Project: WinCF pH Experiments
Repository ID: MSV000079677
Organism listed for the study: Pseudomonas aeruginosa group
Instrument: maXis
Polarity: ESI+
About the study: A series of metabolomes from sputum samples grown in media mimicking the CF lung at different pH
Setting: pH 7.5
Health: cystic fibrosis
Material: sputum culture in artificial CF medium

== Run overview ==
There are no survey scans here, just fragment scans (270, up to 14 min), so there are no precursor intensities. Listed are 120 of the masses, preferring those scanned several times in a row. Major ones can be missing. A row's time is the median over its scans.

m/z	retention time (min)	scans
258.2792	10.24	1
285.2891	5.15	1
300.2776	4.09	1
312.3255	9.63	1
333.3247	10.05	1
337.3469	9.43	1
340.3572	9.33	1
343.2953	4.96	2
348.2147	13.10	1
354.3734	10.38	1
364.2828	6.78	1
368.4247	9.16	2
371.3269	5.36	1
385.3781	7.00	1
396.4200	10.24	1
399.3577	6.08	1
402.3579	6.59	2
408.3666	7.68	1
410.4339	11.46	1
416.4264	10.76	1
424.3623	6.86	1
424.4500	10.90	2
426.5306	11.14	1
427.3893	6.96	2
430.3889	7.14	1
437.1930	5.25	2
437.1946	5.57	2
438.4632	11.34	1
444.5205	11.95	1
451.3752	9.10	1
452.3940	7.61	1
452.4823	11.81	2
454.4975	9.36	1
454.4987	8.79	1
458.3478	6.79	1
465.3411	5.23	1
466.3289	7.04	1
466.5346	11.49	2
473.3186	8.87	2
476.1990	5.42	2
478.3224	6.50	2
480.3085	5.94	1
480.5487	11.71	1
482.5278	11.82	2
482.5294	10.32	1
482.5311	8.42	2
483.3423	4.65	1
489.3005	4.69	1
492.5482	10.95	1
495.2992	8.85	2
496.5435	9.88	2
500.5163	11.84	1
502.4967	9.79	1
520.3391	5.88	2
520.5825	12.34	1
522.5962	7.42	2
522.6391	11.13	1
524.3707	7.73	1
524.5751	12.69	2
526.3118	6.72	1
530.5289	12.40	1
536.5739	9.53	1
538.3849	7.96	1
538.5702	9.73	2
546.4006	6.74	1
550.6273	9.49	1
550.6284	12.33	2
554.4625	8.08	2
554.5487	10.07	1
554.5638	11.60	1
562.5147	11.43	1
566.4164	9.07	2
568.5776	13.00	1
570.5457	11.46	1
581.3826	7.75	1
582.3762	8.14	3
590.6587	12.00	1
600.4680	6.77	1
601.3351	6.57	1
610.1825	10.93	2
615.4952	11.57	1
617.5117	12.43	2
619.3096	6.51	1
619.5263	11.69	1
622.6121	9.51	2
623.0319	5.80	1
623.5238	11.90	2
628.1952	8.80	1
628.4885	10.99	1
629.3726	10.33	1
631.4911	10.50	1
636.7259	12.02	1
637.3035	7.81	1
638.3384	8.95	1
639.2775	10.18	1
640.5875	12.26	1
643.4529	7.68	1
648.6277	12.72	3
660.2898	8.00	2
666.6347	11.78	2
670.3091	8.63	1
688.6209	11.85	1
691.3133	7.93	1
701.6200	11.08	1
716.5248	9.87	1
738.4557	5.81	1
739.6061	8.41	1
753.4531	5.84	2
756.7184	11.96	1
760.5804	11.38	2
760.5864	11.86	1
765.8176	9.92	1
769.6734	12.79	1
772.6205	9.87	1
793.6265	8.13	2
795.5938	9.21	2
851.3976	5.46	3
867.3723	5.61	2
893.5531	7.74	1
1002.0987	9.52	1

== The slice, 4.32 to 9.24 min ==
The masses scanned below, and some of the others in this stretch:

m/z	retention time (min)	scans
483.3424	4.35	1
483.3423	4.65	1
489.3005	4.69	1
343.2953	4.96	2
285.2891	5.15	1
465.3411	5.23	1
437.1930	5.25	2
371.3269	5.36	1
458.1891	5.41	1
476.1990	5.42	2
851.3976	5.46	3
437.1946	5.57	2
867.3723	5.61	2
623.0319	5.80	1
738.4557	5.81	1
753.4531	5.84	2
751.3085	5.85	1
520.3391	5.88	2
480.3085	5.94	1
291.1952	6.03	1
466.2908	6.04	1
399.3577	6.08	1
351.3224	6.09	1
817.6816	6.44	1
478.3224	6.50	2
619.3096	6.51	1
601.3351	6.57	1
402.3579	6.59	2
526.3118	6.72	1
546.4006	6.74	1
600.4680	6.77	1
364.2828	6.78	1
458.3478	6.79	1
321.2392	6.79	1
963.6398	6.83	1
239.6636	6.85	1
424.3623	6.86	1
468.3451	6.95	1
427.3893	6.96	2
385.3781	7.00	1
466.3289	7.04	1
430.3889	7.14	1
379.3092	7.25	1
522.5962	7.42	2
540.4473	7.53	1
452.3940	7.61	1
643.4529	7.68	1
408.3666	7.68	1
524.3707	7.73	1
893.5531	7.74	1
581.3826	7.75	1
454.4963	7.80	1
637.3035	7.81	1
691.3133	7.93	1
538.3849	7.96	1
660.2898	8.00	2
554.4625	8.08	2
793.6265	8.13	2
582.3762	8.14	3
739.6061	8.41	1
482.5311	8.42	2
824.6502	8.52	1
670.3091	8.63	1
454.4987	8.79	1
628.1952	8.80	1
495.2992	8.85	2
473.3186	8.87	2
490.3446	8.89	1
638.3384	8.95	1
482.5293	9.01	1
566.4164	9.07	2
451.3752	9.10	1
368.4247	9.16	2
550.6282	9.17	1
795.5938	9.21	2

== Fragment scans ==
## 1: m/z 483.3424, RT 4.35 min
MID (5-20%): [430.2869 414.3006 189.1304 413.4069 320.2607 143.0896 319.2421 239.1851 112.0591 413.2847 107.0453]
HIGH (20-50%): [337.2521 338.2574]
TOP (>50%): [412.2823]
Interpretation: Likely glycocholic acid, CC(CCC(=O)NCC(=O)O)C1CCC2C3C(O)CC4CC(O)CCC4(C)C3CC(O)C12C or a close isomer (C26H43NO6, [M+NH4]+). (p = 0.74). Likely class: Steroids and steroid derivatives.
Peak assignments:
- 107.0453 C2H7N2O3+
- 319.2421 C24H31+
- 337.2521 C24H33O+
- 338.2574 C19H34N2O3+•
- 412.2823 C26H38NO3+

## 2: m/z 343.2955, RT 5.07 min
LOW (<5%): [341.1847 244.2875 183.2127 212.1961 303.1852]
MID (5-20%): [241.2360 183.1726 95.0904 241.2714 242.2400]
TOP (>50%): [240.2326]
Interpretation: Ion formula C19H39N2O3+; adduct and structure open. This scan alone may not settle the call. (p = 0.97).
Peak assignments:
- 240.2326 C15H30NO+ loss of C4H9NO2

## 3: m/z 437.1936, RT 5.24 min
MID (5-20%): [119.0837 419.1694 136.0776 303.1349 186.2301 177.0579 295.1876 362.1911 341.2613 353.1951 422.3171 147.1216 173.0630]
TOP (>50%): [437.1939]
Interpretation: Best ion formula, uncertain: C24H30NaO6+. This scan alone may not settle the call. Some main peaks are unassigned, so the spectrum may be mixed.

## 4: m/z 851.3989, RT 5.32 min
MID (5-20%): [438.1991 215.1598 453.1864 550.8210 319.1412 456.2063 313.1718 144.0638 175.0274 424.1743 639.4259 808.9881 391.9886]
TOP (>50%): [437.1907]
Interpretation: Best ion formula, uncertain: C48H60NaO12+. This scan alone may not settle the call. (p = 0.73)

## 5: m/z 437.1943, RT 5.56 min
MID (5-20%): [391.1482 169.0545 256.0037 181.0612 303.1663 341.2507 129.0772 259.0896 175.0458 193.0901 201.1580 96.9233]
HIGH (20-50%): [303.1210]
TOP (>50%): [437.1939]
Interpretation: Best ion formula, uncertain: C24H30NaO6+. This scan alone may not settle the call.

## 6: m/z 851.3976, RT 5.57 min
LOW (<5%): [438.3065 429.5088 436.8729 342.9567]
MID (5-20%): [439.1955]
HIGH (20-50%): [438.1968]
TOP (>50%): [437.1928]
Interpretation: Best ion formula, uncertain: C48H60NaO12+. This scan alone may not settle the call. (p = 0.77)

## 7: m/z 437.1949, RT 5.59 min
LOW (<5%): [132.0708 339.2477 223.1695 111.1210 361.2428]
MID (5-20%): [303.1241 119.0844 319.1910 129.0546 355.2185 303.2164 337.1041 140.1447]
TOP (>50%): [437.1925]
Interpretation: Best ion formula, uncertain: C24H30NaO6+. This scan alone may not settle the call.

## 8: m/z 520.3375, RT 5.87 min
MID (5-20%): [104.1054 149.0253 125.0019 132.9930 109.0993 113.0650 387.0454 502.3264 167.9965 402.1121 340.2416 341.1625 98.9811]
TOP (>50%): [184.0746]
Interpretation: Lipid: LPC 18:2 (C26H50NO7P, [M+H]+). The chain is known only by its carbons and double bonds.
Peak assignments:
- 502.3264 C26H49NO6P+ loss of H2O

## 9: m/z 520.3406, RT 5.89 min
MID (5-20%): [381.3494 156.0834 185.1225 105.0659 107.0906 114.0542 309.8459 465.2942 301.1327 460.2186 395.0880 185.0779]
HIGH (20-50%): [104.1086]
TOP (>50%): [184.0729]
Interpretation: Likely formula C26H50NO7P ([M+H]+, ion C26H51NO7P+).

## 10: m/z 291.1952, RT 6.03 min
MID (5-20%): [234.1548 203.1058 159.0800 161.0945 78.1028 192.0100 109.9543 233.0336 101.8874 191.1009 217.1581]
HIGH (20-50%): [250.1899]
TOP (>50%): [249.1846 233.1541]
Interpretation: Ion formula C18H27O3+; adduct and structure open. (p = 1.00).
Peak assignments:
- 159.0800 C11H11O+ loss of C7H16O2
- 203.1058 C13H15O2+ loss of C5H12O
- 217.1581 C15H21O+ loss of C3H6O2
- 233.1541 C15H21O2+ loss of C3H6O
- 249.1846 C16H25O2+ loss of C2H2O

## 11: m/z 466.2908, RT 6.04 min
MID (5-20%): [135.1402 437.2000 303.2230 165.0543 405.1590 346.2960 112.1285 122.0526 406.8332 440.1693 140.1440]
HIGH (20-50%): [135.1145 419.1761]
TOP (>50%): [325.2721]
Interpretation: Best ion formula, uncertain: C22H45NO7P+. This scan alone may not settle the call. Some main peaks are unassigned, so the spectrum may be mixed.

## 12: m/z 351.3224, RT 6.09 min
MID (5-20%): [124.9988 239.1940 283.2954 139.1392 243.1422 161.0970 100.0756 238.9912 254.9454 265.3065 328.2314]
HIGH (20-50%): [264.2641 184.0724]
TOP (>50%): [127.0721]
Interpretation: No formula scored well. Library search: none.

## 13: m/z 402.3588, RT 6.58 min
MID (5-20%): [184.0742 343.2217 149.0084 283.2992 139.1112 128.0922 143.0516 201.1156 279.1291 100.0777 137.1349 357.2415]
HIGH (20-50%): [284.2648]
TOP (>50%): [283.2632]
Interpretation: Best ion formula, uncertain: C23H48NO4+. This scan alone may not settle the call. (p = 0.79).
Peak assignments:
- 139.1112 C9H15O+
- 283.2632 C18H35O2+ loss of C5H13NO2
- 283.2992 C19H39O+ loss of C4H9NO3

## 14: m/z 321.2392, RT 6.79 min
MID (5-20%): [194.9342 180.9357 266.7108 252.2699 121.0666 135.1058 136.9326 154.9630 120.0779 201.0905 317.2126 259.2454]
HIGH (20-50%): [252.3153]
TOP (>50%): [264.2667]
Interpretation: No formula scored well. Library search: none.

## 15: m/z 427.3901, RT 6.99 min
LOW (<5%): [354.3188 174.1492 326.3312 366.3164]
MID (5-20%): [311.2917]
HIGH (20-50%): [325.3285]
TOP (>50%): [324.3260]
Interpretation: Likely formula C25H50N2O3 ([M+H]+, ion C25H51N2O3+). This scan alone may not settle the call. (p = 0.73).
Chance of each structure for C25H50N2O3 [M+H]+:
- carboxymethyl-dimethyl-[3-(octadecanoylamino)propyl]azanium, CCCCCCCCCCCCCCCCCC(=O)NCCC[N+](C)(C)CC(=O)[O-], p=26%
- CC(C)CCCCCCCCCCCCCCC(=O)NCCC[N+](C)(C)CC(=O)[O-], p=4%
- other, p=70%
Peak assignments:
- 324.3260 C21H42NO+ loss of C4H9NO2

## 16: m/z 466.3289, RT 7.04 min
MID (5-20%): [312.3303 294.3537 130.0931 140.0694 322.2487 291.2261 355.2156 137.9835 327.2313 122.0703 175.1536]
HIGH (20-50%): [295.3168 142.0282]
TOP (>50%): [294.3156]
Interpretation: Ion formula C23H49NO6P+; adduct and structure open. (p = 0.96). Likely class: Glycerophospholipids.
Peak assignments:
- 140.0694 C7H10NO2+
- 294.3156 C20H40N+ loss of C3H9O6P
- 322.2487 C16H37NO3P+ loss of C7H12O3
- 327.2313 C15H36O5P+ loss of C8H13NO

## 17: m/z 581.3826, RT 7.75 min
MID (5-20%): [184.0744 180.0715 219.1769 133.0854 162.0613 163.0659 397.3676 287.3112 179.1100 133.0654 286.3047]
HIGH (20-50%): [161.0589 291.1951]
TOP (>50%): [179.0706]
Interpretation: Best ion formula, uncertain: C36H53O6+. Another ion of the same compound would help confirm this. (p = 0.79).
Peak assignments:
- 133.0654 C9H9O+
- 161.0589 C10H9O2+
- 179.0706 C10H11O3+
- 291.1951 C18H27O3+

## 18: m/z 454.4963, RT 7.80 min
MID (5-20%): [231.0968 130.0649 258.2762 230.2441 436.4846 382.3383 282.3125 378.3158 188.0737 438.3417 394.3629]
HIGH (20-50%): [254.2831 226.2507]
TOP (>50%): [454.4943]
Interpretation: Mass differences fit H2O to 436.4846. By mass alone: 130.0649 C9H8N+. Possible markers: 130.0649 (indole methylene). No formula scored well. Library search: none.

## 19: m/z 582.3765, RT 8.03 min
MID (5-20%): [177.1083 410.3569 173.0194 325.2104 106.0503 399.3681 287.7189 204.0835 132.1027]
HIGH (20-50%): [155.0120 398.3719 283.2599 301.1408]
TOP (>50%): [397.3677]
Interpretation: Tentatively the lipid PS O-22:0 (C28H56NO9P, [M+H]+). (p = 0.57).
Peak assignments:
- 106.0503 C3H8NO3+
- 132.1027 C6H14NO2+
- 301.1408 C11H26O7P+
- 397.3677 C25H49O3+ loss of C3H8NO6P

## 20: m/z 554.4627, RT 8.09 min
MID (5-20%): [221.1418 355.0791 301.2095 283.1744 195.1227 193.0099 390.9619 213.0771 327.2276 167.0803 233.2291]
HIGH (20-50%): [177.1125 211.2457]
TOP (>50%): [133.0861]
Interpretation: By mass alone: 133.0861 C6H13O3+. Possible markers: 133.0861 (polyethylene glycol unit). No formula scored well. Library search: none.

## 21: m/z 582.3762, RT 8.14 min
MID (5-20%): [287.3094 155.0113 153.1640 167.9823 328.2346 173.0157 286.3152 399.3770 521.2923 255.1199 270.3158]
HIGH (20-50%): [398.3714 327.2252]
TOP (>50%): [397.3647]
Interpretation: Best ion formula, uncertain: C28H57NO9P+.

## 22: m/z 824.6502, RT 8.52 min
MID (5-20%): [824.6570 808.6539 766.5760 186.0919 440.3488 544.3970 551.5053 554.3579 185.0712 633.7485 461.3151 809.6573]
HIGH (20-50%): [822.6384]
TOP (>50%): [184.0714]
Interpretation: ether phosphatidylcholine; PC O-40:4; C48H90NO7P; [M+H]+. Only the total of carbons and double bonds is known.
Peak assignments:
- 186.0919 C12H12NO+
- 554.3579 C30H53NO6P+
- 766.5760 C44H81NO7P+ loss of C4H10
- 824.6570 precursor

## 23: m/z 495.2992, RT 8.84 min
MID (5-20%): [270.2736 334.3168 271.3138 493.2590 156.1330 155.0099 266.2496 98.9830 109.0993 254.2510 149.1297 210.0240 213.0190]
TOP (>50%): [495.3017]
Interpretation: Ion formula C29H45NaO3P+; adduct and structure open. Another ion of the same compound would help confirm this.

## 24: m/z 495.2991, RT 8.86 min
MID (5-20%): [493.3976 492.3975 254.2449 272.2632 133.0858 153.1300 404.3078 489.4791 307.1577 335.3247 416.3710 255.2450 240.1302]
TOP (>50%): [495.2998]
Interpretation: Ion formula C29H45NaO3P+; adduct and structure open. Another ion of the same compound would help confirm this.

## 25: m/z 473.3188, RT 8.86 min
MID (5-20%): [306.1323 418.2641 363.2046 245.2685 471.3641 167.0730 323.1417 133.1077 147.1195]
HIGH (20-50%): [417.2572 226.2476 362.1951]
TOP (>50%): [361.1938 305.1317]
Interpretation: Ion formula C29H46O3P+; adduct and structure open. This scan alone may not settle the call.

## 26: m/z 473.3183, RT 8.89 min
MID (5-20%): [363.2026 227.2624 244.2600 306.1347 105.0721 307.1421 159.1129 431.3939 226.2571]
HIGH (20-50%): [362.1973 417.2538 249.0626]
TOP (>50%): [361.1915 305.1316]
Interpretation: Likely formula C29H45O3P ([M+H]+, ion C29H46O3P+). (p = 0.85). Likely class: Benzene and substituted derivatives. This scan alone may not settle the call.
Chance of each structure for C29H45O3P [M+H]+:
- CC(C)(C)c1ccc(OP(C)(=O)Oc2ccc(C(C)(C)C)cc2C(C)(C)C)c(C(C)(C)C)c1, p=20%
- bis(2,4-ditert-butylphenyl) methyl phosphite, COP(Oc1ccc(C(C)(C)C)cc1C(C)(C)C)Oc1ccc(C(C)(C)C)cc1C(C)(C)C, p=11%
- Cc1cc(C(C)(C)C)c(OP(O)Oc2ccc(C(C)(C)C)cc2C(C)(C)C)c(C(C)(C)C)c1, p=9%
- other, p=60%
Peak assignments:
- 305.1316 C17H22O3P+ loss of C12H24
- 361.1915 C21H30O3P+ loss of C8H16
- 417.2538 C25H38O3P+ loss of C4H8

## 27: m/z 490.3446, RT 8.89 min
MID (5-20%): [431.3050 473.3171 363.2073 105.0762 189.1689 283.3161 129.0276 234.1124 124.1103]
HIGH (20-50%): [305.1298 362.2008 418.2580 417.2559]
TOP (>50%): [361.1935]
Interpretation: Appears at about the same time as scan 26, and the two masses fit one molecule, C29H45O3P, as [M+H]+ there and [M+NH4]+ here. Without that clue: Best ion formula, uncertain: C31H44N3O2+. This scan alone may not settle the call.

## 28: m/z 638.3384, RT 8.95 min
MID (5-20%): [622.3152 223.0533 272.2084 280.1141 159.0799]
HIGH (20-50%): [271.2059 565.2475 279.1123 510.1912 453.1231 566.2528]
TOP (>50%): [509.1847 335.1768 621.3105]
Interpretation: Best ion formula, uncertain: C33H54NO7P2+. Another ion of the same compound would help confirm this. (p = 0.84).
Peak assignments:
- 159.0799 C11H11O+
- 271.2059 C19H27O+
- 453.1231 C21H27O7P2+ loss of C12H27N
- 509.1847 C25H35O7P2+ loss of C8H19N
- 510.1912 C25H36O7P2+•
- 565.2475 C29H43O7P2+ loss of C4H11N
- 566.2528 C29H44O7P2+•
- 621.3105 C33H51O7P2+ loss of NH3

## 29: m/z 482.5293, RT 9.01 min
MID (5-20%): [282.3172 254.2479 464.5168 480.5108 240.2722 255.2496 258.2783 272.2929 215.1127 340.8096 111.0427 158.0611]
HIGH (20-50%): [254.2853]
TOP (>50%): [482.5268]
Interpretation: Ion formula C32H68NO+; adduct and structure open. This scan alone may not settle the call.

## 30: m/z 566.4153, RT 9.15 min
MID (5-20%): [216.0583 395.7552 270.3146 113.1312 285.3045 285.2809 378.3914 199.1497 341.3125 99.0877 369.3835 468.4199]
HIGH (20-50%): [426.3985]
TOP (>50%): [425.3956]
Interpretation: Lipid: LPE 24:0 (C29H60NO7P, [M+H]+). The spectrum gives chain length, not branching or attachment site.
Peak assignments:
- 270.3146 C18H40N+
- 425.3956 C27H53O3+ loss of C2H8NO4P

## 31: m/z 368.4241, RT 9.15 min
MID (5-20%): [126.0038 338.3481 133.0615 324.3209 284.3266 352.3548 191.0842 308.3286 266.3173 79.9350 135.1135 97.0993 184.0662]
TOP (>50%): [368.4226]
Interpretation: Best ion formula, uncertain: C25H54N+. This scan alone may not settle the call.

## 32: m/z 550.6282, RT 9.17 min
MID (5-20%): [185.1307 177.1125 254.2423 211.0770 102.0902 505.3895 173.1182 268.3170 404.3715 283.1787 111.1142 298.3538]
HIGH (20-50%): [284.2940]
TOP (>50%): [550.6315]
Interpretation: Best ion formula, uncertain: C38H80N+.

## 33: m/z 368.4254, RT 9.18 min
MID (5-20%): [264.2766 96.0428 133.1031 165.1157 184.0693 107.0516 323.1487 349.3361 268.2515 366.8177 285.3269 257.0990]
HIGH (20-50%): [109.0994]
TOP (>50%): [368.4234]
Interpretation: Best ion formula, uncertain: C25H54N+. Some main peaks are unassigned, so the spectrum may be mixed.

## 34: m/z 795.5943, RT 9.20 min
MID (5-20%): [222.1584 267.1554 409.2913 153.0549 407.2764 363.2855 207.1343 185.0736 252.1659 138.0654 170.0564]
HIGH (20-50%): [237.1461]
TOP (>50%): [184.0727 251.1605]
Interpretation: By mass alone: 153.0549 C8H9O3+, 138.0654 C6H8N3O+. No formula scored well. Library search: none.

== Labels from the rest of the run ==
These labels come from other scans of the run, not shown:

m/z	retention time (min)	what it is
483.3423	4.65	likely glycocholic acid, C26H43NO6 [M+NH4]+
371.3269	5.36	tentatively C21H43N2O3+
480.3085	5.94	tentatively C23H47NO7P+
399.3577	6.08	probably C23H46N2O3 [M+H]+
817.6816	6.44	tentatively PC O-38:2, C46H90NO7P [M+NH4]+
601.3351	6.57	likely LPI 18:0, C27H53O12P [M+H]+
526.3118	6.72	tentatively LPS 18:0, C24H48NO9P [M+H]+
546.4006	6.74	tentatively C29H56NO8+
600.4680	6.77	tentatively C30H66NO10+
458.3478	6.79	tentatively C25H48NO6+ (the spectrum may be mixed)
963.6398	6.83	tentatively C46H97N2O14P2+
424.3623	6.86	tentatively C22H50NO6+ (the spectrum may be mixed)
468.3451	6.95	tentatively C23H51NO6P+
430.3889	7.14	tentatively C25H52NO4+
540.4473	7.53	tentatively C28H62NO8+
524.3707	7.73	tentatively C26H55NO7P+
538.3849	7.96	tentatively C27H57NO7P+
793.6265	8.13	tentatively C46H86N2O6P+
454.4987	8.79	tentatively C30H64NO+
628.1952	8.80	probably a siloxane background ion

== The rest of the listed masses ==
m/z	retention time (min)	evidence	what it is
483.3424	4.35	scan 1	likely glycocholic acid or an isomer, C26H43NO6 [M+NH4]+
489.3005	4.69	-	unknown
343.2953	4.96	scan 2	probably C19H39N2O3+
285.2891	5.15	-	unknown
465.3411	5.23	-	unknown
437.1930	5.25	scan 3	tentatively C24H30NaO6+ (the spectrum may be mixed)
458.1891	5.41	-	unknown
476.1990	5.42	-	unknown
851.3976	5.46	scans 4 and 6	tentatively C48H60NaO12+
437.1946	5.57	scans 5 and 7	tentatively C24H30NaO6+
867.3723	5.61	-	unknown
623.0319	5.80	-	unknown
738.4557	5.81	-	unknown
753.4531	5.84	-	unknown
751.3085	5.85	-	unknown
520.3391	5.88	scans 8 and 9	LPC 18:2, C26H50NO7P [M+H]+
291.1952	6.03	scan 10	C18H27O3+
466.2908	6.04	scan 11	tentatively C22H45NO7P+ (the spectrum may be mixed)
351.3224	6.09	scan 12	unknown
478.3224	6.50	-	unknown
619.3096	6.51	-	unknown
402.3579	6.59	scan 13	tentatively C23H48NO4+
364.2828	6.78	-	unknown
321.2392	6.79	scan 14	unknown
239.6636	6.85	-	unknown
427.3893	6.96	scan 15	probably C25H50N2O3 [M+H]+
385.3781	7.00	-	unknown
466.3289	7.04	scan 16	C23H49NO6P+
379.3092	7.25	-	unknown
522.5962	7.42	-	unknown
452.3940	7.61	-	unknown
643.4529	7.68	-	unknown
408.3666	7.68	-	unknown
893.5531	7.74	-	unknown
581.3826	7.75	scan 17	tentatively C36H53O6+
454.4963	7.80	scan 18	unknown
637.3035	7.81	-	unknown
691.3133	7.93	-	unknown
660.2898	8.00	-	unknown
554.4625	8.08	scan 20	unknown
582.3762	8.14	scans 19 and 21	tentatively PS O-22:0, C28H56NO9P [M+H]+
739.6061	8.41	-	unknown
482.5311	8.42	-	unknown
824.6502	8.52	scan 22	PC O-40:4, C48H90NO7P [M+H]+
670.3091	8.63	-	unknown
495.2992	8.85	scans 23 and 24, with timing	probably [M+Na]+ of the molecule that gives 473.3186 (C29H45O3P)
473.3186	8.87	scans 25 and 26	probably C29H45O3P [M+H]+
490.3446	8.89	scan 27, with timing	tentatively C31H44N3O2+, though it may just be [M+NH4]+ of the molecule that gives 473.3186 (C29H45O3P)
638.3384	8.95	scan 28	tentatively C33H54NO7P2+
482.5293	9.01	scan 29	probably C32H68NO+
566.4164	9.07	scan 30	LPE 24:0, C29H60NO7P [M+H]+
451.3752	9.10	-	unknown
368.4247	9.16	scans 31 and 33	tentatively C25H54N+
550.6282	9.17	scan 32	tentatively C38H80N+
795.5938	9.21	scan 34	unknown

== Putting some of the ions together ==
- At 8.87 min, 2 masses probably come from one molecule, C29H45O3P: 473.3186 [M+H]+ and 495.2992 [M+Na]+.